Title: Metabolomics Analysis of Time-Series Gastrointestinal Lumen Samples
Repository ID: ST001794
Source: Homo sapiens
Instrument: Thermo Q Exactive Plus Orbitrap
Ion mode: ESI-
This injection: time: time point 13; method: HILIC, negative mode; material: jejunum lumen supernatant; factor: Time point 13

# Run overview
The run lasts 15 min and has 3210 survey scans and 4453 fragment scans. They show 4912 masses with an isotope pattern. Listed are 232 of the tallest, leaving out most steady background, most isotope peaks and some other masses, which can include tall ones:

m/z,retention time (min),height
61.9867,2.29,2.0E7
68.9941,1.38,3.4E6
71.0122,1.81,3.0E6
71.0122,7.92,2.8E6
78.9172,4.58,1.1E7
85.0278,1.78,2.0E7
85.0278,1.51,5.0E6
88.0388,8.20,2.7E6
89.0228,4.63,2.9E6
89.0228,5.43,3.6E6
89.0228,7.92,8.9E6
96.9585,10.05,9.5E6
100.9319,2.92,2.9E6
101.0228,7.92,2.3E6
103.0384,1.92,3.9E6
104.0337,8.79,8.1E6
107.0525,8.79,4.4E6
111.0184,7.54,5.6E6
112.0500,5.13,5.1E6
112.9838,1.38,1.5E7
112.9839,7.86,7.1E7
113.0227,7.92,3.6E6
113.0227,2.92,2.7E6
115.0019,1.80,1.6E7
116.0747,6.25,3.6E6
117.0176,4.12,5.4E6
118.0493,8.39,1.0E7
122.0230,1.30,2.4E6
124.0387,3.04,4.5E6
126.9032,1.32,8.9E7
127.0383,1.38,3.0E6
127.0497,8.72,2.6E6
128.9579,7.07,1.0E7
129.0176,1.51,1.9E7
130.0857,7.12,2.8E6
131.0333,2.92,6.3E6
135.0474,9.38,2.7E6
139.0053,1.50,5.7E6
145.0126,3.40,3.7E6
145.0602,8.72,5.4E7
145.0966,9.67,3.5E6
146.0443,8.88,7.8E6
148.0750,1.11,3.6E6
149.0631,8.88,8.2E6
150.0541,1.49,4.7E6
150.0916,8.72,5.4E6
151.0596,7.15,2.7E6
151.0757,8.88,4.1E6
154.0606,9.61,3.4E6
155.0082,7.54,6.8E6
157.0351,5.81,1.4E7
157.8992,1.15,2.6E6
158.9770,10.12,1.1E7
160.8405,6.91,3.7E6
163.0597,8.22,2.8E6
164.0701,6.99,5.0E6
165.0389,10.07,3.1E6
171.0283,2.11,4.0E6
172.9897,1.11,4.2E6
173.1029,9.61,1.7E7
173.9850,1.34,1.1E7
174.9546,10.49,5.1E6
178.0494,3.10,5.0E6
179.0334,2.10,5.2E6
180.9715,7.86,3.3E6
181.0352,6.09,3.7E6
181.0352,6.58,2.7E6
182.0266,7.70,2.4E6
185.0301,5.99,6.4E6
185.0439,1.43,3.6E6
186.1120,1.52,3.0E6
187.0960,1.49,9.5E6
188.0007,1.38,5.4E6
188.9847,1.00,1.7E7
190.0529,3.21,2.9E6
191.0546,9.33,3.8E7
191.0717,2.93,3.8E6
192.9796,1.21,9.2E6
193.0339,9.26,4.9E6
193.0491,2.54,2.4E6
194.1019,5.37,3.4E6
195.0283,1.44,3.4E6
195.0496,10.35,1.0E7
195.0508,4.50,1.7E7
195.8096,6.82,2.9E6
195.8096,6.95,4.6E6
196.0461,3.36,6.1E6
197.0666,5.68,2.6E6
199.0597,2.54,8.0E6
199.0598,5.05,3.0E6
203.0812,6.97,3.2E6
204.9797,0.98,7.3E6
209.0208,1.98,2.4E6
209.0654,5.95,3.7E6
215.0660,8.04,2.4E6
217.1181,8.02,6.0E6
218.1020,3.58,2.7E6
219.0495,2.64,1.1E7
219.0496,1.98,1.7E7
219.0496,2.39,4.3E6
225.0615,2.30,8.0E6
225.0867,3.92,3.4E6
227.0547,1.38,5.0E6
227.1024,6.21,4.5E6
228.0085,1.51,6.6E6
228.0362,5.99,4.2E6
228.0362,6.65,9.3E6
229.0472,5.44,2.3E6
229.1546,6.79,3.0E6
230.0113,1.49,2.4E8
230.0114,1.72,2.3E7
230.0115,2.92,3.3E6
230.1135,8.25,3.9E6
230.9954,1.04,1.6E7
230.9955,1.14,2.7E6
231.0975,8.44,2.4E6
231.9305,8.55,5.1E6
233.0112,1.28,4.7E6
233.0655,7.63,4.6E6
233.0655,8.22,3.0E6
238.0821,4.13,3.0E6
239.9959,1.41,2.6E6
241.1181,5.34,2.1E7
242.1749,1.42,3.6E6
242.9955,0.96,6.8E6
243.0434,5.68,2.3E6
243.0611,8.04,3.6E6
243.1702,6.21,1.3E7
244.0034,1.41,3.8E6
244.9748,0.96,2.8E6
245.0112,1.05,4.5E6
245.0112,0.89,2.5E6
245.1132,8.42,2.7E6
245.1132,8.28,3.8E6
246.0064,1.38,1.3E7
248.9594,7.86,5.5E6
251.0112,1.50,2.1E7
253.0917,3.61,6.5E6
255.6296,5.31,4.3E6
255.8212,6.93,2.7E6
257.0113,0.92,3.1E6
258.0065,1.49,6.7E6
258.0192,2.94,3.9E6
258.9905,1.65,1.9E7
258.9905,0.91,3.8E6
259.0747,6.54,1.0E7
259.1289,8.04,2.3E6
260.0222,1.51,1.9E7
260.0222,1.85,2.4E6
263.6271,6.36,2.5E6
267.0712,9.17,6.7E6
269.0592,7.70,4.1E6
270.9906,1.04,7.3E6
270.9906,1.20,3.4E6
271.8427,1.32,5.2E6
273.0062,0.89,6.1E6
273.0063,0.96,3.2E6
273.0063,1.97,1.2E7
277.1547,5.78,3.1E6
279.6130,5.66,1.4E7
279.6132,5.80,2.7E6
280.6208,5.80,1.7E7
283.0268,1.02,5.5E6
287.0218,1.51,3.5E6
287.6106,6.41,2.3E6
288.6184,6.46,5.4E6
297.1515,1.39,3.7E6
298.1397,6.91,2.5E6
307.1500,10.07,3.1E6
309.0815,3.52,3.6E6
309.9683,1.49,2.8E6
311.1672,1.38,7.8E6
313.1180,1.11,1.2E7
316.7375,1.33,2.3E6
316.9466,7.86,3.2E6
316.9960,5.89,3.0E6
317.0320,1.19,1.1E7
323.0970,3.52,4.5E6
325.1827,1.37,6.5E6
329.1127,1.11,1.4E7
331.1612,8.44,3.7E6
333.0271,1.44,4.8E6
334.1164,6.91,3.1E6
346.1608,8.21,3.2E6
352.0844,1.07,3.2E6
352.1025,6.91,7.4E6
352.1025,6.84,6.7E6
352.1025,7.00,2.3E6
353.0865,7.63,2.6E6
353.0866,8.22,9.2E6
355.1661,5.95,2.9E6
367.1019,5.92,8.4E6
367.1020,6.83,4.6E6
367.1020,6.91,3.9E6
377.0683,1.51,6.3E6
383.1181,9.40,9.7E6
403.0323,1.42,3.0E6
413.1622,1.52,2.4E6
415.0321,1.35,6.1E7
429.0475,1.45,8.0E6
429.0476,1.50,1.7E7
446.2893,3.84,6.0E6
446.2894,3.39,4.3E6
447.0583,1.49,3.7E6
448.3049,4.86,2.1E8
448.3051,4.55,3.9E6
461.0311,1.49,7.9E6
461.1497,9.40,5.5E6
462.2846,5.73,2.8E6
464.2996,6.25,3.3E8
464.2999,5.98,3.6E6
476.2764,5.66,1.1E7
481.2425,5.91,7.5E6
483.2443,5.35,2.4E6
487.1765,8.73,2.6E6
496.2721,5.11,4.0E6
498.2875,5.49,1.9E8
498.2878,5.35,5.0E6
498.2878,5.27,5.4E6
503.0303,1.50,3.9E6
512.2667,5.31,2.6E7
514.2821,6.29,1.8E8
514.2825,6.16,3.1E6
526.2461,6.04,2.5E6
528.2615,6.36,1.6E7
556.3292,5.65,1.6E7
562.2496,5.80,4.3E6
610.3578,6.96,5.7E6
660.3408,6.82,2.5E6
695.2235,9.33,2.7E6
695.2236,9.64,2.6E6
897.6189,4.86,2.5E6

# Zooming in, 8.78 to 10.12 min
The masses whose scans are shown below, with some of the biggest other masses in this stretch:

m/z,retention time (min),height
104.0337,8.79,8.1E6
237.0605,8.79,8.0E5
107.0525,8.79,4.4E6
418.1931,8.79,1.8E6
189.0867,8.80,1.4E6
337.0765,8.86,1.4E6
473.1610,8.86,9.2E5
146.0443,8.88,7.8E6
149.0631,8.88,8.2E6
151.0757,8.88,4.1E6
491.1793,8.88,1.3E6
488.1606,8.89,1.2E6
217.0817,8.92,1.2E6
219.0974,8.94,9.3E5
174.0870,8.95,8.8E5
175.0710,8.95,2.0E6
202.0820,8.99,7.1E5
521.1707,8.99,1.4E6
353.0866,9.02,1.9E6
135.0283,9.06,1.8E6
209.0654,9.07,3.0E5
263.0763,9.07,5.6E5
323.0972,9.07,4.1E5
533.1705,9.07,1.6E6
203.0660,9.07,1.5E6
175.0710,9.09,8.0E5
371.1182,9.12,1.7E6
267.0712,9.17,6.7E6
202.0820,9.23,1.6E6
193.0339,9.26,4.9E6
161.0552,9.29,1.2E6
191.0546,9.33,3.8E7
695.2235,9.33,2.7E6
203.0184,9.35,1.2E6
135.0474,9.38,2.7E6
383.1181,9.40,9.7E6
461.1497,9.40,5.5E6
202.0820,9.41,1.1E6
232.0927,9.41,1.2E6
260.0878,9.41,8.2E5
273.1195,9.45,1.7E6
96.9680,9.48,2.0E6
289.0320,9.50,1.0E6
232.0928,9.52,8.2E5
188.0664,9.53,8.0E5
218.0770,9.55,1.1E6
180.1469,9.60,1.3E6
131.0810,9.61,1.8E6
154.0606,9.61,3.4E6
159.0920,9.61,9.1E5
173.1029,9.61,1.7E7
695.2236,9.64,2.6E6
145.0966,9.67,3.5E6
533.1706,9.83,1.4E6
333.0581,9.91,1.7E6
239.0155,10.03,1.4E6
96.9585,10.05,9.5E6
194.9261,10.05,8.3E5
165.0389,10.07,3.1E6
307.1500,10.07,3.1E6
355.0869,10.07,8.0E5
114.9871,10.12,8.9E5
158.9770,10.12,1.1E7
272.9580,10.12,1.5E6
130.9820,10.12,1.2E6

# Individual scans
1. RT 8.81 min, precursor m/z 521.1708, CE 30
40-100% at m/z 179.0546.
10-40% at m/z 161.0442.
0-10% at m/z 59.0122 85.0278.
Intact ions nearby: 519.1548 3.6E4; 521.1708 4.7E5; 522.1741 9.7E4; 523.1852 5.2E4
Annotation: Best ion formula, uncertain: C18H33O17-.
Annotated peaks:
  161.0442 C6H9O5-
  179.0546 C6H11O6-

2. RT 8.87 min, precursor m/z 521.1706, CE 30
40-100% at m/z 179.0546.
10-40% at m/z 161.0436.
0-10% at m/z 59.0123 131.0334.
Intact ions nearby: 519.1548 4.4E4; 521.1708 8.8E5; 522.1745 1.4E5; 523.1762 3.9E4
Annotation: Best ion formula, uncertain: C18H33O17-.
Annotated peaks:
  161.0436 C6H9O5-
  179.0546 C6H11O6-

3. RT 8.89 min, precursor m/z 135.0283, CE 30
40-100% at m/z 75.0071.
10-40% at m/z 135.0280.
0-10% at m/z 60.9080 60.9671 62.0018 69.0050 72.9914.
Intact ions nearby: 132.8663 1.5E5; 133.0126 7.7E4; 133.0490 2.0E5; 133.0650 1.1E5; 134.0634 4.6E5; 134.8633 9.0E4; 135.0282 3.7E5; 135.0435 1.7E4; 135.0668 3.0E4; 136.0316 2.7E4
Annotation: Best ion formula, uncertain: C4H7O5-. Class: Organooxygen compounds.
Annotated peaks:
  72.9914 C2HO3- loss of C2H6O2
  75.0071 C2H3O3- loss of C2H4O2
  135.0280 C4H7O5- precursor

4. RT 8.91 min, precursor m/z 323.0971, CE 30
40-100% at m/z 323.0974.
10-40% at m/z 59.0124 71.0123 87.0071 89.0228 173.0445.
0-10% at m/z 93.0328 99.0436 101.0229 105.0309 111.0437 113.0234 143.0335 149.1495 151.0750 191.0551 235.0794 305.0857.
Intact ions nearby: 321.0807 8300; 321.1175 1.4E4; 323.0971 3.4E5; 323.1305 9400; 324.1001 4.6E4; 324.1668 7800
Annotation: The ion is C12H19O10-.
Annotated peaks:
  59.0124 C2H3O2-
  71.0123 C3H3O2-
  87.0071 C3H3O3-
  89.0228 C3H5O3-
  93.0328 C6H5O-
  99.0436 C5H7O2-
  101.0229 C4H5O3-
  111.0437 C6H7O2-
  113.0234 C5H5O3-
  143.0335 C6H7O4-
  151.0750 C9H11O2-
  173.0445 C7H9O5-
  191.0551 C7H11O6-
  235.0794 C9H15O7- loss of C3H4O3
  305.0857 C12H17O9- loss of H2O
  323.0974 C12H19O10- precursor

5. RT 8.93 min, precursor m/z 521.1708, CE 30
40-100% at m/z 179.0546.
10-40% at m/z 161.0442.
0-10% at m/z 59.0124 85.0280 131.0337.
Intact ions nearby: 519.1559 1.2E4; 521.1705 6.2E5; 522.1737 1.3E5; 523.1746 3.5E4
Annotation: Best ion formula, uncertain: C18H33O17-.
Annotated peaks:
  59.0124 C2H3O2-
  161.0442 C6H9O5-
  179.0546 C6H11O6-

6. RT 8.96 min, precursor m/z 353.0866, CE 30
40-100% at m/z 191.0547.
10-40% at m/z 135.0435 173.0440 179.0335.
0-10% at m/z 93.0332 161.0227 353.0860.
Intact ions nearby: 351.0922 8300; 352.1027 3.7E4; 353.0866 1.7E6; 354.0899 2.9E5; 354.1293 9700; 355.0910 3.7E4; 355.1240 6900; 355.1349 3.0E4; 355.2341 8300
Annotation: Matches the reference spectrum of Chlorogenic Acid. Formula C16H18O9, ion [M-H]-, structure O=C(C=Cc1ccc(O)c(O)c1)OC1CC(O)(C(=O)O)CC(O)C1O. Ambiguous: Cryptochlorogenic acid (O=C(C=Cc1ccc(O)c(O)c1)OC1C(O)CC(O)(C(=O)O)CC1O) fits too. Compound class: Organooxygen compounds.
Annotated peaks:
  135.0435 C8H7O2-
  161.0227 C9H5O3-
  173.0440 C7H9O5-
  179.0335 C9H7O4-
  191.0547 C7H11O6-
  353.0860 C16H17O9- precursor

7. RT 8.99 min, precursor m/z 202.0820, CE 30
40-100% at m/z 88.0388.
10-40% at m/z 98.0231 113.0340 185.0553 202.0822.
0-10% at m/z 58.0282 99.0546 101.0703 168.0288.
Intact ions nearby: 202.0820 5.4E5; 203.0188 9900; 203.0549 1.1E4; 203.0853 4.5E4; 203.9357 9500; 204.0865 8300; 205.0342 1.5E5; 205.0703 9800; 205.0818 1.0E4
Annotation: The ion is C7H12N3O4-. May be an in-source fragment.
Annotated peaks:
  88.0388 C3H6NO2-
  98.0231 C4H4NO2-
  99.0546 C4H7N2O-
  113.0340 C4H5N2O2- loss of C3H7NO2
  185.0553 C7H9N2O4- loss of NH3
  202.0822 C7H12N3O4- precursor

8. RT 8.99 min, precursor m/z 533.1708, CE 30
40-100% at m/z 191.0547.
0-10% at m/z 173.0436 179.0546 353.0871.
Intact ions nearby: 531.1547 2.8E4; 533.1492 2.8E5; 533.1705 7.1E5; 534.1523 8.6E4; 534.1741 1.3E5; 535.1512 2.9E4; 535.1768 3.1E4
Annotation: Best ion formula, uncertain: C19H33O17-.
Annotated peaks:
  179.0546 C6H11O6-
  191.0547 C7H11O6-
Ranked candidates for C19H34O17 [M-H]-:
  OCC1OC(OC(CO)C2OC(O)C(O)C(O)C2OC2OC(CO)C(O)C(O)C2O)C(O)C(O)C1O (0.12)
  not listed (0.88)

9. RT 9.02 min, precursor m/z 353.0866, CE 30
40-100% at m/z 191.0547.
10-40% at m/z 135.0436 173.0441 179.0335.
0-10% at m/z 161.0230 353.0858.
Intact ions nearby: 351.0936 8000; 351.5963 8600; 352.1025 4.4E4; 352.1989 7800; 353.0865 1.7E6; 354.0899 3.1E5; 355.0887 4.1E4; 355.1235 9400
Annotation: [M-H]- of Chlorogenic Acid (C16H18O9); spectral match. O=C(C=Cc1ccc(O)c(O)c1)OC1CC(O)(C(=O)O)CC(O)C1O The isomer Cryptochlorogenic acid (O=C(C=Cc1ccc(O)c(O)c1)OC1C(O)CC(O)(C(=O)O)CC1O) fits about as well. Class: Organic oxygen compounds > Organooxygen compounds.
Annotated peaks:
  135.0436 C8H7O2-
  161.0230 C9H5O3-
  173.0441 C7H9O5-
  179.0335 C9H7O4-
  191.0547 C7H11O6-
  353.0858 C16H17O9- precursor

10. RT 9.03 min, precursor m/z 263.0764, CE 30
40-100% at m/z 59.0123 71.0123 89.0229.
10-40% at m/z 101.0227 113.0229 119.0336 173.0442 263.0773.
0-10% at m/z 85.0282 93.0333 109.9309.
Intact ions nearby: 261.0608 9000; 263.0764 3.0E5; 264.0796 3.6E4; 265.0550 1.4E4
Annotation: The ion is C10H15O8-.
Annotated peaks:
  59.0123 C2H3O2-
  71.0123 C3H3O2-
  85.0282 C4H5O2-
  89.0229 C3H5O3-
  93.0333 C6H5O-
  101.0227 C4H5O3-
  113.0229 C5H5O3-
  119.0336 C4H7O4-
  173.0442 C7H9O5- loss of C3H6O3
  263.0773 C10H15O8- precursor

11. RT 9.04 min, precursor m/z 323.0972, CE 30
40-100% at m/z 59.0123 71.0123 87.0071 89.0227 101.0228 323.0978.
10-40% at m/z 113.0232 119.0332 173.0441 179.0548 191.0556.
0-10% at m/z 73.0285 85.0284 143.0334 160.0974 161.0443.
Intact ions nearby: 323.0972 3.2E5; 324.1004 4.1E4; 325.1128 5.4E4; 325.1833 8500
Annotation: The ion is C12H19O10-.
Annotated peaks:
  59.0123 C2H3O2-
  71.0123 C3H3O2-
  73.0285 C3H5O2-
  85.0284 C4H5O2-
  87.0071 C3H3O3-
  89.0227 C3H5O3-
  101.0228 C4H5O3-
  113.0232 C5H5O3-
  119.0332 C4H7O4-
  143.0334 C6H7O4-
  161.0443 C6H9O5-
  173.0441 C7H9O5-
  179.0548 C6H11O6-
  191.0556 C7H11O6-
  323.0978 C12H19O10- precursor

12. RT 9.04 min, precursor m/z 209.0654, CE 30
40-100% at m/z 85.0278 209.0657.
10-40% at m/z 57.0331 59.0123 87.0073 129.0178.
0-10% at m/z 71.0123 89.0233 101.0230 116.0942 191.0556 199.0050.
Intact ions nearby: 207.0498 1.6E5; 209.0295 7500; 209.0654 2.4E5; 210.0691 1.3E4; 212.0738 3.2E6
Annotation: The ion is C7H13O7-.
Annotated peaks:
  57.0331 C3H5O-
  59.0123 C2H3O2-
  71.0123 C3H3O2-
  85.0278 C4H5O2-
  87.0073 C3H3O3-
  89.0233 C3H5O3-
  101.0230 C4H5O3-
  129.0178 C5H5O4-
  191.0556 C7H11O6- loss of H2O
  209.0657 C7H13O7- precursor

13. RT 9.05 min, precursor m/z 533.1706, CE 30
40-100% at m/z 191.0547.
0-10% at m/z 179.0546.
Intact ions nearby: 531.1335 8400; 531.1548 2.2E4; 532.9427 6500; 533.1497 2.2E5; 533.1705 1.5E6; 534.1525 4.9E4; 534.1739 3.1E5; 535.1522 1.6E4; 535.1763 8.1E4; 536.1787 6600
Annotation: Best ion formula, uncertain: C19H33O17-.
Annotated peaks:
  191.0547 C7H11O6-
Ranked candidates for C19H34O17 [M-H]-:
  OCC1OC(OC(CO)C2OC(O)C(O)C(O)C2OC2OC(CO)C(O)C(O)C2O)C(O)C(O)C1O (0.12)
  not listed (0.88)

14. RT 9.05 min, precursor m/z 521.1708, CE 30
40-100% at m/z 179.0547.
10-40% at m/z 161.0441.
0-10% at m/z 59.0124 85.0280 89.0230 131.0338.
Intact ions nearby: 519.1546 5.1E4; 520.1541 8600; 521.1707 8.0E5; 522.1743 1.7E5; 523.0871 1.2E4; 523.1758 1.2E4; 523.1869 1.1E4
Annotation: Best ion formula, uncertain: C18H33O17-.
Annotated peaks:
  59.0124 C2H3O2-
  161.0441 C6H9O5-
  179.0547 C6H11O6-

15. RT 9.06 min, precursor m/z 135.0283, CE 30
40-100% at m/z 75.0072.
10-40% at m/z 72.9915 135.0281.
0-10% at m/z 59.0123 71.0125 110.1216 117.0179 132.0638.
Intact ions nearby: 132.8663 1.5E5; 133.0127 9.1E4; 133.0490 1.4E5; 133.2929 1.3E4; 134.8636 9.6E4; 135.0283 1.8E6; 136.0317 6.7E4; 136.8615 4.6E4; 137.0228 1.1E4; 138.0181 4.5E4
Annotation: [M-H]- of Threonic acid (C4H8O5); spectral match. O=C(O)C(O)C(O)CO.
Annotated peaks:
  59.0123 C2H3O2- acetate or sugar cross-ring ion
  71.0125 C3H3O2- loss of CH2O2 + H2O
  72.9915 C2HO3- loss of C2H6O2
  75.0072 C2H3O3- loss of C2H4O2
  117.0179 C4H5O4- loss of H2O
  135.0281 C4H7O5- precursor

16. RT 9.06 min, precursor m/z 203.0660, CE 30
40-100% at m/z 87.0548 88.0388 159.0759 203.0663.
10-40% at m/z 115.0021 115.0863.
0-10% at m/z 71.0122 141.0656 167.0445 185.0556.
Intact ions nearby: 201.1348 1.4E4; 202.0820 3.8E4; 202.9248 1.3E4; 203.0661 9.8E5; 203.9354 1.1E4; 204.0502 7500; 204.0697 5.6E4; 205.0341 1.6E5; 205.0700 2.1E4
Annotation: The ion is C7H11N2O5-. Class: Carboxylic acids and derivatives.
Annotated peaks:
  71.0122 C3H3O2-
  87.0548 C3H7N2O-
  88.0388 C3H6NO2-
  115.0021 C4H3O4- loss of C3H8N2O
  115.0863 C5H11N2O- loss of C2O4
  141.0656 C6H9N2O2- loss of CH2O3
  159.0759 C6H11N2O3- loss of CO2
  167.0445 C7H7N2O3- loss of 2 H2O
  185.0556 C7H9N2O4- loss of H2O
  203.0663 C7H11N2O5- precursor

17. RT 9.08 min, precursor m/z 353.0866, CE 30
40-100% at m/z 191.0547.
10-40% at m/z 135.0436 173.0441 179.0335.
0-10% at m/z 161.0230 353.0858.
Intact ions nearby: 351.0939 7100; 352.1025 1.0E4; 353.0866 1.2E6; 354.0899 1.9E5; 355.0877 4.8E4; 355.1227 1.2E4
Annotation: Chlorogenic Acid, C16H18O9, [M-H]-, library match (level 2). SMILES C1C(O)C(O)C(OC(=O)C=Cc2ccc(O)c(O)c2)CC1(O)C(=O)O Ambiguous: Cryptochlorogenic acid (O=C(C=Cc1ccc(O)c(O)c1)OC1C(O)CC(O)(C(=O)O)CC1O) fits too.
Annotated peaks:
  135.0436 C8H7O2-
  161.0230 C9H5O3-
  173.0441 C7H9O5-
  179.0335 C9H7O4-
  191.0547 C7H11O6-
  353.0858 C16H17O9- precursor

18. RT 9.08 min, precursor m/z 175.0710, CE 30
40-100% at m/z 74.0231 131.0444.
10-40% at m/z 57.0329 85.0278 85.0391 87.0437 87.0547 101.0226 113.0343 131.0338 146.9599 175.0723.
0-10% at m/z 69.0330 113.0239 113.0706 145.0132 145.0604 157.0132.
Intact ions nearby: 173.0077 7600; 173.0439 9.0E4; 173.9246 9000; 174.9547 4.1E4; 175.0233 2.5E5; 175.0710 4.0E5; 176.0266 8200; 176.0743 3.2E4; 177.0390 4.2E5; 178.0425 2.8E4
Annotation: Likely formula C6H12N2O4 ([M-H]-, ion C6H11N2O4-).
Annotated peaks:
  57.0329 C3H5O-
  74.0231 C2H4NO2-
  85.0278 C4H5O2- loss of C2H6N2O2
  85.0391 C3H5N2O- loss of C3H6O3
  87.0437 C4H7O2- loss of C2H4N2O2
  87.0547 C3H7N2O- loss of C3H4O3
  101.0226 C4H5O3- loss of C2H6N2O
  113.0239 C5H5O3- loss of CH6N2O
  113.0343 C4H5N2O2- loss of C2H6O2
  131.0338 C5H7O4- loss of CH4N2
  131.0444 C4H7N2O3- loss of C2H4O
  175.0723 C6H11N2O4- precursor
Ranked candidates for C6H12N2O4 [M-H]-:
  H-Thr-Gly-OH, CC(O)C(N)C(=O)NCC(=O)O (0.49)
  Glycyl-dl-threonine, CC(O)C(NC(=O)CN)C(=O)O (0.23)
  not listed (0.28)

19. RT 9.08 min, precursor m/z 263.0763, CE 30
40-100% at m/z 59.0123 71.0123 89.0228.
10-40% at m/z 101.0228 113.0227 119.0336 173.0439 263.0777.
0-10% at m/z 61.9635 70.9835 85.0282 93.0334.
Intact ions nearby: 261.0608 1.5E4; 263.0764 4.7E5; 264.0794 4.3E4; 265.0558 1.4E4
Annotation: The ion is C10H15O8-.
Annotated peaks:
  59.0123 C2H3O2-
  71.0123 C3H3O2-
  85.0282 C4H5O2-
  89.0228 C3H5O3-
  93.0334 C6H5O-
  101.0228 C4H5O3-
  113.0227 C5H5O3-
  119.0336 C4H7O4-
  173.0439 C7H9O5- loss of C3H6O3

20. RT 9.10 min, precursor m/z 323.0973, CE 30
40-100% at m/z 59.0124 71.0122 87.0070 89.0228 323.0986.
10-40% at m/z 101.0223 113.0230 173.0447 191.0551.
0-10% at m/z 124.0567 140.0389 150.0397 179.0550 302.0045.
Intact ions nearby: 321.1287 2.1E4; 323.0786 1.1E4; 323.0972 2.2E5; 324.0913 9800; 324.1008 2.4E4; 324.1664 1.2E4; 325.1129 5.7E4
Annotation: Mass differences fit C5H8O4 to 191.0551. Small ions: 113.0230 C5H5O3-, 89.0228 C3H5O3-, 87.0070 C3H3O3-, 71.0122 C3H3O2-, 59.0124 C2H3O2-. Tentative formulas, best first: C13H15N4O6- 0.39. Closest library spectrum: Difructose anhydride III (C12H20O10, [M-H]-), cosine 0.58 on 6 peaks; too weak to name it.

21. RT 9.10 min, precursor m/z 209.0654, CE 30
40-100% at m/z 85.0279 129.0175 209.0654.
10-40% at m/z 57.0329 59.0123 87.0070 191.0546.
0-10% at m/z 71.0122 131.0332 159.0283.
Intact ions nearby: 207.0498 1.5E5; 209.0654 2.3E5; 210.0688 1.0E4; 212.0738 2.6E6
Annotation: The ion is C7H13O7-.
Annotated peaks:
  57.0329 C3H5O-
  59.0123 C2H3O2-
  71.0122 C3H3O2-
  85.0279 C4H5O2-
  87.0070 C3H3O3-
  129.0175 C5H5O4-
  131.0332 C5H7O4- loss of C2H6O3
  159.0283 C6H7O5-
  191.0546 C7H11O6- loss of H2O
  209.0654 C7H13O7- precursor

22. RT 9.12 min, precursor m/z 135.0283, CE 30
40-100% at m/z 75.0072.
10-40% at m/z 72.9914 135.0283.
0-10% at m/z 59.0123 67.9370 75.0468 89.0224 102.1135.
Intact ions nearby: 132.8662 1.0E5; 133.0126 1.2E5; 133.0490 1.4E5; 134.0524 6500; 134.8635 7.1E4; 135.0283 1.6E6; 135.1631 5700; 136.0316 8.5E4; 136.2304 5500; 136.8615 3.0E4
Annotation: The ion is C4H7O5-. Class: Organooxygen compounds.
Annotated peaks:
  59.0123 C2H3O2- loss of C2H4O3
  72.9914 C2HO3- loss of C2H6O2
  75.0072 C2H3O3- loss of C2H4O2
  135.0283 C4H7O5- precursor

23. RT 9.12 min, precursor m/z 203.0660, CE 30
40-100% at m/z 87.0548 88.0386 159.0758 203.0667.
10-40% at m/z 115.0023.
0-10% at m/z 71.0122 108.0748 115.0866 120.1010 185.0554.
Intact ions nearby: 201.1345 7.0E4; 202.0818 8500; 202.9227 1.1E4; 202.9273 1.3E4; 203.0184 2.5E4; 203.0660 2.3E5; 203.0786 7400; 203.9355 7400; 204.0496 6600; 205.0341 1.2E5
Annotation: The ion is C7H11N2O5-. Class: Carboxylic acids and derivatives.
Annotated peaks:
  71.0122 C3H3O2-
  87.0548 C3H7N2O-
  88.0386 C3H6NO2-
  115.0023 C4H3O4- loss of C3H8N2O
  115.0866 C5H11N2O- loss of C2O4
  159.0758 C6H11N2O3- loss of CO2
  185.0554 C7H9N2O4- loss of H2O
  203.0667 C7H11N2O5- precursor

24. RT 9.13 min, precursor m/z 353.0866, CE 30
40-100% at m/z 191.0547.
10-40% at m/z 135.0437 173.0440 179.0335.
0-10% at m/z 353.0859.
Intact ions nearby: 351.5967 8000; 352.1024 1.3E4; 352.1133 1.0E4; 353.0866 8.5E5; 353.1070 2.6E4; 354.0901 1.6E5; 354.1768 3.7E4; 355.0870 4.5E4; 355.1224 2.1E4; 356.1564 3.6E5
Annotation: [M-H]-, C16H18O9, O=C(C=Cc1ccc(O)c(O)c1)OC1CC(O)(C(=O)O)CC(O)C1O, Chlorogenic Acid [level 2] The spectrum does not separate it from Cryptochlorogenic acid (O=C(C=Cc1ccc(O)c(O)c1)OC1C(O)CC(O)(C(=O)O)CC1O). Class: Organic oxygen compounds / Organooxygen compounds.
Annotated peaks:
  135.0437 C8H7O2-
  173.0440 C7H9O5-
  179.0335 C9H7O4-
  191.0547 C7H11O6-
  353.0859 C16H17O9- precursor

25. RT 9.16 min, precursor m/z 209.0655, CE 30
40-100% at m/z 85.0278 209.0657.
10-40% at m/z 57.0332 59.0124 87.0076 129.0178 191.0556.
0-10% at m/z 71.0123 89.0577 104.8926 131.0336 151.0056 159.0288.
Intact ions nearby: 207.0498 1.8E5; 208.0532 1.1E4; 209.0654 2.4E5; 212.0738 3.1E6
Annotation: The ion is C7H13O7-.
Annotated peaks:
  57.0332 C3H5O-
  59.0124 C2H3O2-
  71.0123 C3H3O2-
  85.0278 C4H5O2-
  87.0076 C3H3O3-
  129.0178 C5H5O4-
  131.0336 C5H7O4- loss of C2H6O3
  159.0288 C6H7O5-
  191.0556 C7H11O6- loss of H2O
  209.0657 C7H13O7- precursor

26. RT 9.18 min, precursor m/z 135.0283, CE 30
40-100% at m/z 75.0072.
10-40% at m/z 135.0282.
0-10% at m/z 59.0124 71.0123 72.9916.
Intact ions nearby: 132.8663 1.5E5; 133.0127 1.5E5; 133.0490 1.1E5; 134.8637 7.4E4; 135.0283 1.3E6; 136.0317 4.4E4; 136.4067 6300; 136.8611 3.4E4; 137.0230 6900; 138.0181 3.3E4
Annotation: The ion is C4H7O5-. Class: Organooxygen compounds.
Annotated peaks:
  59.0124 C2H3O2- loss of C2H4O3
  72.9916 C2HO3- loss of C2H6O2
  75.0072 C2H3O3- loss of C2H4O2
  135.0282 C4H7O5- precursor

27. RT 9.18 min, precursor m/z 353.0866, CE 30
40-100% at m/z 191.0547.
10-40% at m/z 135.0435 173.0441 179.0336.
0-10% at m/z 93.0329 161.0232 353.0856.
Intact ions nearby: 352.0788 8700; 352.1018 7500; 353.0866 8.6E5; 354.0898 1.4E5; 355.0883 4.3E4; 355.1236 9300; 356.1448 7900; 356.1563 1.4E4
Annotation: C16H18O9, seen as [M-H]-. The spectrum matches Chlorogenic Acid, O=C(C=Cc1ccc(O)c(O)c1)OC1CC(O)(C(=O)O)CC(O)C1O (MSI level 2). The isomer Cryptochlorogenic acid (O=C(C=Cc1ccc(O)c(O)c1)OC1C(O)CC(O)(C(=O)O)CC1O) fits about as well.
Annotated peaks:
  135.0435 C8H7O2-
  161.0232 C9H5O3-
  173.0441 C7H9O5-
  179.0336 C9H7O4-
  191.0547 C7H11O6-
  353.0856 C16H17O9- precursor

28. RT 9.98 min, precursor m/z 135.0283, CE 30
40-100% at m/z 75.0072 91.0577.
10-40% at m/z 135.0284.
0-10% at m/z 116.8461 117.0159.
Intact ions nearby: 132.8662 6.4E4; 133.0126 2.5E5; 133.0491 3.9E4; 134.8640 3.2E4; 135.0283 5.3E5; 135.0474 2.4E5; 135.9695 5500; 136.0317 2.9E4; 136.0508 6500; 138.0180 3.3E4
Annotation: The ion is C4H7O5-. Class: Organooxygen compounds.
Annotated peaks:
  75.0072 C2H3O3- loss of C2H4O2
  135.0284 C4H7O5- precursor

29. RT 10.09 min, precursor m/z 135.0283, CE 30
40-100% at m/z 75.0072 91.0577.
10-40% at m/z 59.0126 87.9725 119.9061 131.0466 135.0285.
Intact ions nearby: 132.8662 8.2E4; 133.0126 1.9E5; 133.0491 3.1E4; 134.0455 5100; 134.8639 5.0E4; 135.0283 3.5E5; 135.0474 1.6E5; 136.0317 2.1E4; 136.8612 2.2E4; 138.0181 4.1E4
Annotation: The ion is C4H7O5-.
Annotated peaks:
  59.0126 C2H3O2- loss of C2H4O3
  75.0072 C2H3O3- loss of C2H4O2
  135.0285 C4H7O5- precursor

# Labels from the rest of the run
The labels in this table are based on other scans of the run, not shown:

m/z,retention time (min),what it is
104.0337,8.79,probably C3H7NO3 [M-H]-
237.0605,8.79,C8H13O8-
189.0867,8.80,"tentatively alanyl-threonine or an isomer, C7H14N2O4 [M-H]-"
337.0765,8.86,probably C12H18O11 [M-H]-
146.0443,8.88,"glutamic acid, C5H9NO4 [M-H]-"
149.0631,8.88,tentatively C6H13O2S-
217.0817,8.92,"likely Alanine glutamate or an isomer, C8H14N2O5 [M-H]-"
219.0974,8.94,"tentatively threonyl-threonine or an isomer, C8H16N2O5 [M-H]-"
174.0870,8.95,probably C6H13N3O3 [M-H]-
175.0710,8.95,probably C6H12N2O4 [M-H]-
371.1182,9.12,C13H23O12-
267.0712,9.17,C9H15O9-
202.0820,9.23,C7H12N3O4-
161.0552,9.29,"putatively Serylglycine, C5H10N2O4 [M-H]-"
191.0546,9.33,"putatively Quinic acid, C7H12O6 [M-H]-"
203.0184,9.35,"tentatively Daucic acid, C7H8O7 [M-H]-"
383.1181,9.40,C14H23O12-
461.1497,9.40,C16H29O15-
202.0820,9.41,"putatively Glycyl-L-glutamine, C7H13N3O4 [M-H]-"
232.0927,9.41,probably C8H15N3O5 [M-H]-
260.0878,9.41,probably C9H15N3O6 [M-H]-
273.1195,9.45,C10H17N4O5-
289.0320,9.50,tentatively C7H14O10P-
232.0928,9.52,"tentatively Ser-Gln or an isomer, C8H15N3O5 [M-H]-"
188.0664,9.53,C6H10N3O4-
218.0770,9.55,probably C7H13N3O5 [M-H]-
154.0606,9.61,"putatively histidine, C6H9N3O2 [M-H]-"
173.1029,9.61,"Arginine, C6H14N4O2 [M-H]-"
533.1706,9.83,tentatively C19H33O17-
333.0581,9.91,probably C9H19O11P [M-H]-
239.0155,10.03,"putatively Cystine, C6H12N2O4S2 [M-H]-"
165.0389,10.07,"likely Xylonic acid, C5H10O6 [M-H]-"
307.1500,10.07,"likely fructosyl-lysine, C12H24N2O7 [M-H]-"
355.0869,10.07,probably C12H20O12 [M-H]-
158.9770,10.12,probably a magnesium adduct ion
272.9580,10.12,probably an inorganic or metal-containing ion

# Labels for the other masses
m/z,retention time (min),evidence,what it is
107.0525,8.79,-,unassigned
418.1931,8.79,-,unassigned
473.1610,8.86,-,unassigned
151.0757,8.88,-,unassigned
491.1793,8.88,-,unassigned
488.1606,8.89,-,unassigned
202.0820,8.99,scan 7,probably C7H12N3O4-
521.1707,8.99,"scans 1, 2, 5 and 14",tentatively C18H33O17-
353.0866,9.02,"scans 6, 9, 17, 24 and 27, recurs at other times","putatively Chlorogenic Acid or an isomer, C16H18O9 [M-H]- (perhaps background, or a peak's tail)"
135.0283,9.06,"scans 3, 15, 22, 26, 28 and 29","putatively Threonic acid, C4H8O5 [M-H]-"
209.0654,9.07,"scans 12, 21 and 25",C7H13O7-
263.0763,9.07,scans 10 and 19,C10H15O8-
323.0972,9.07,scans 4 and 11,C12H19O10-
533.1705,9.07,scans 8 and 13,tentatively C19H33O17-
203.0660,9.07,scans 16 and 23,C7H11N2O5-
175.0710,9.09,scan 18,probably C6H12N2O4 [M-H]-
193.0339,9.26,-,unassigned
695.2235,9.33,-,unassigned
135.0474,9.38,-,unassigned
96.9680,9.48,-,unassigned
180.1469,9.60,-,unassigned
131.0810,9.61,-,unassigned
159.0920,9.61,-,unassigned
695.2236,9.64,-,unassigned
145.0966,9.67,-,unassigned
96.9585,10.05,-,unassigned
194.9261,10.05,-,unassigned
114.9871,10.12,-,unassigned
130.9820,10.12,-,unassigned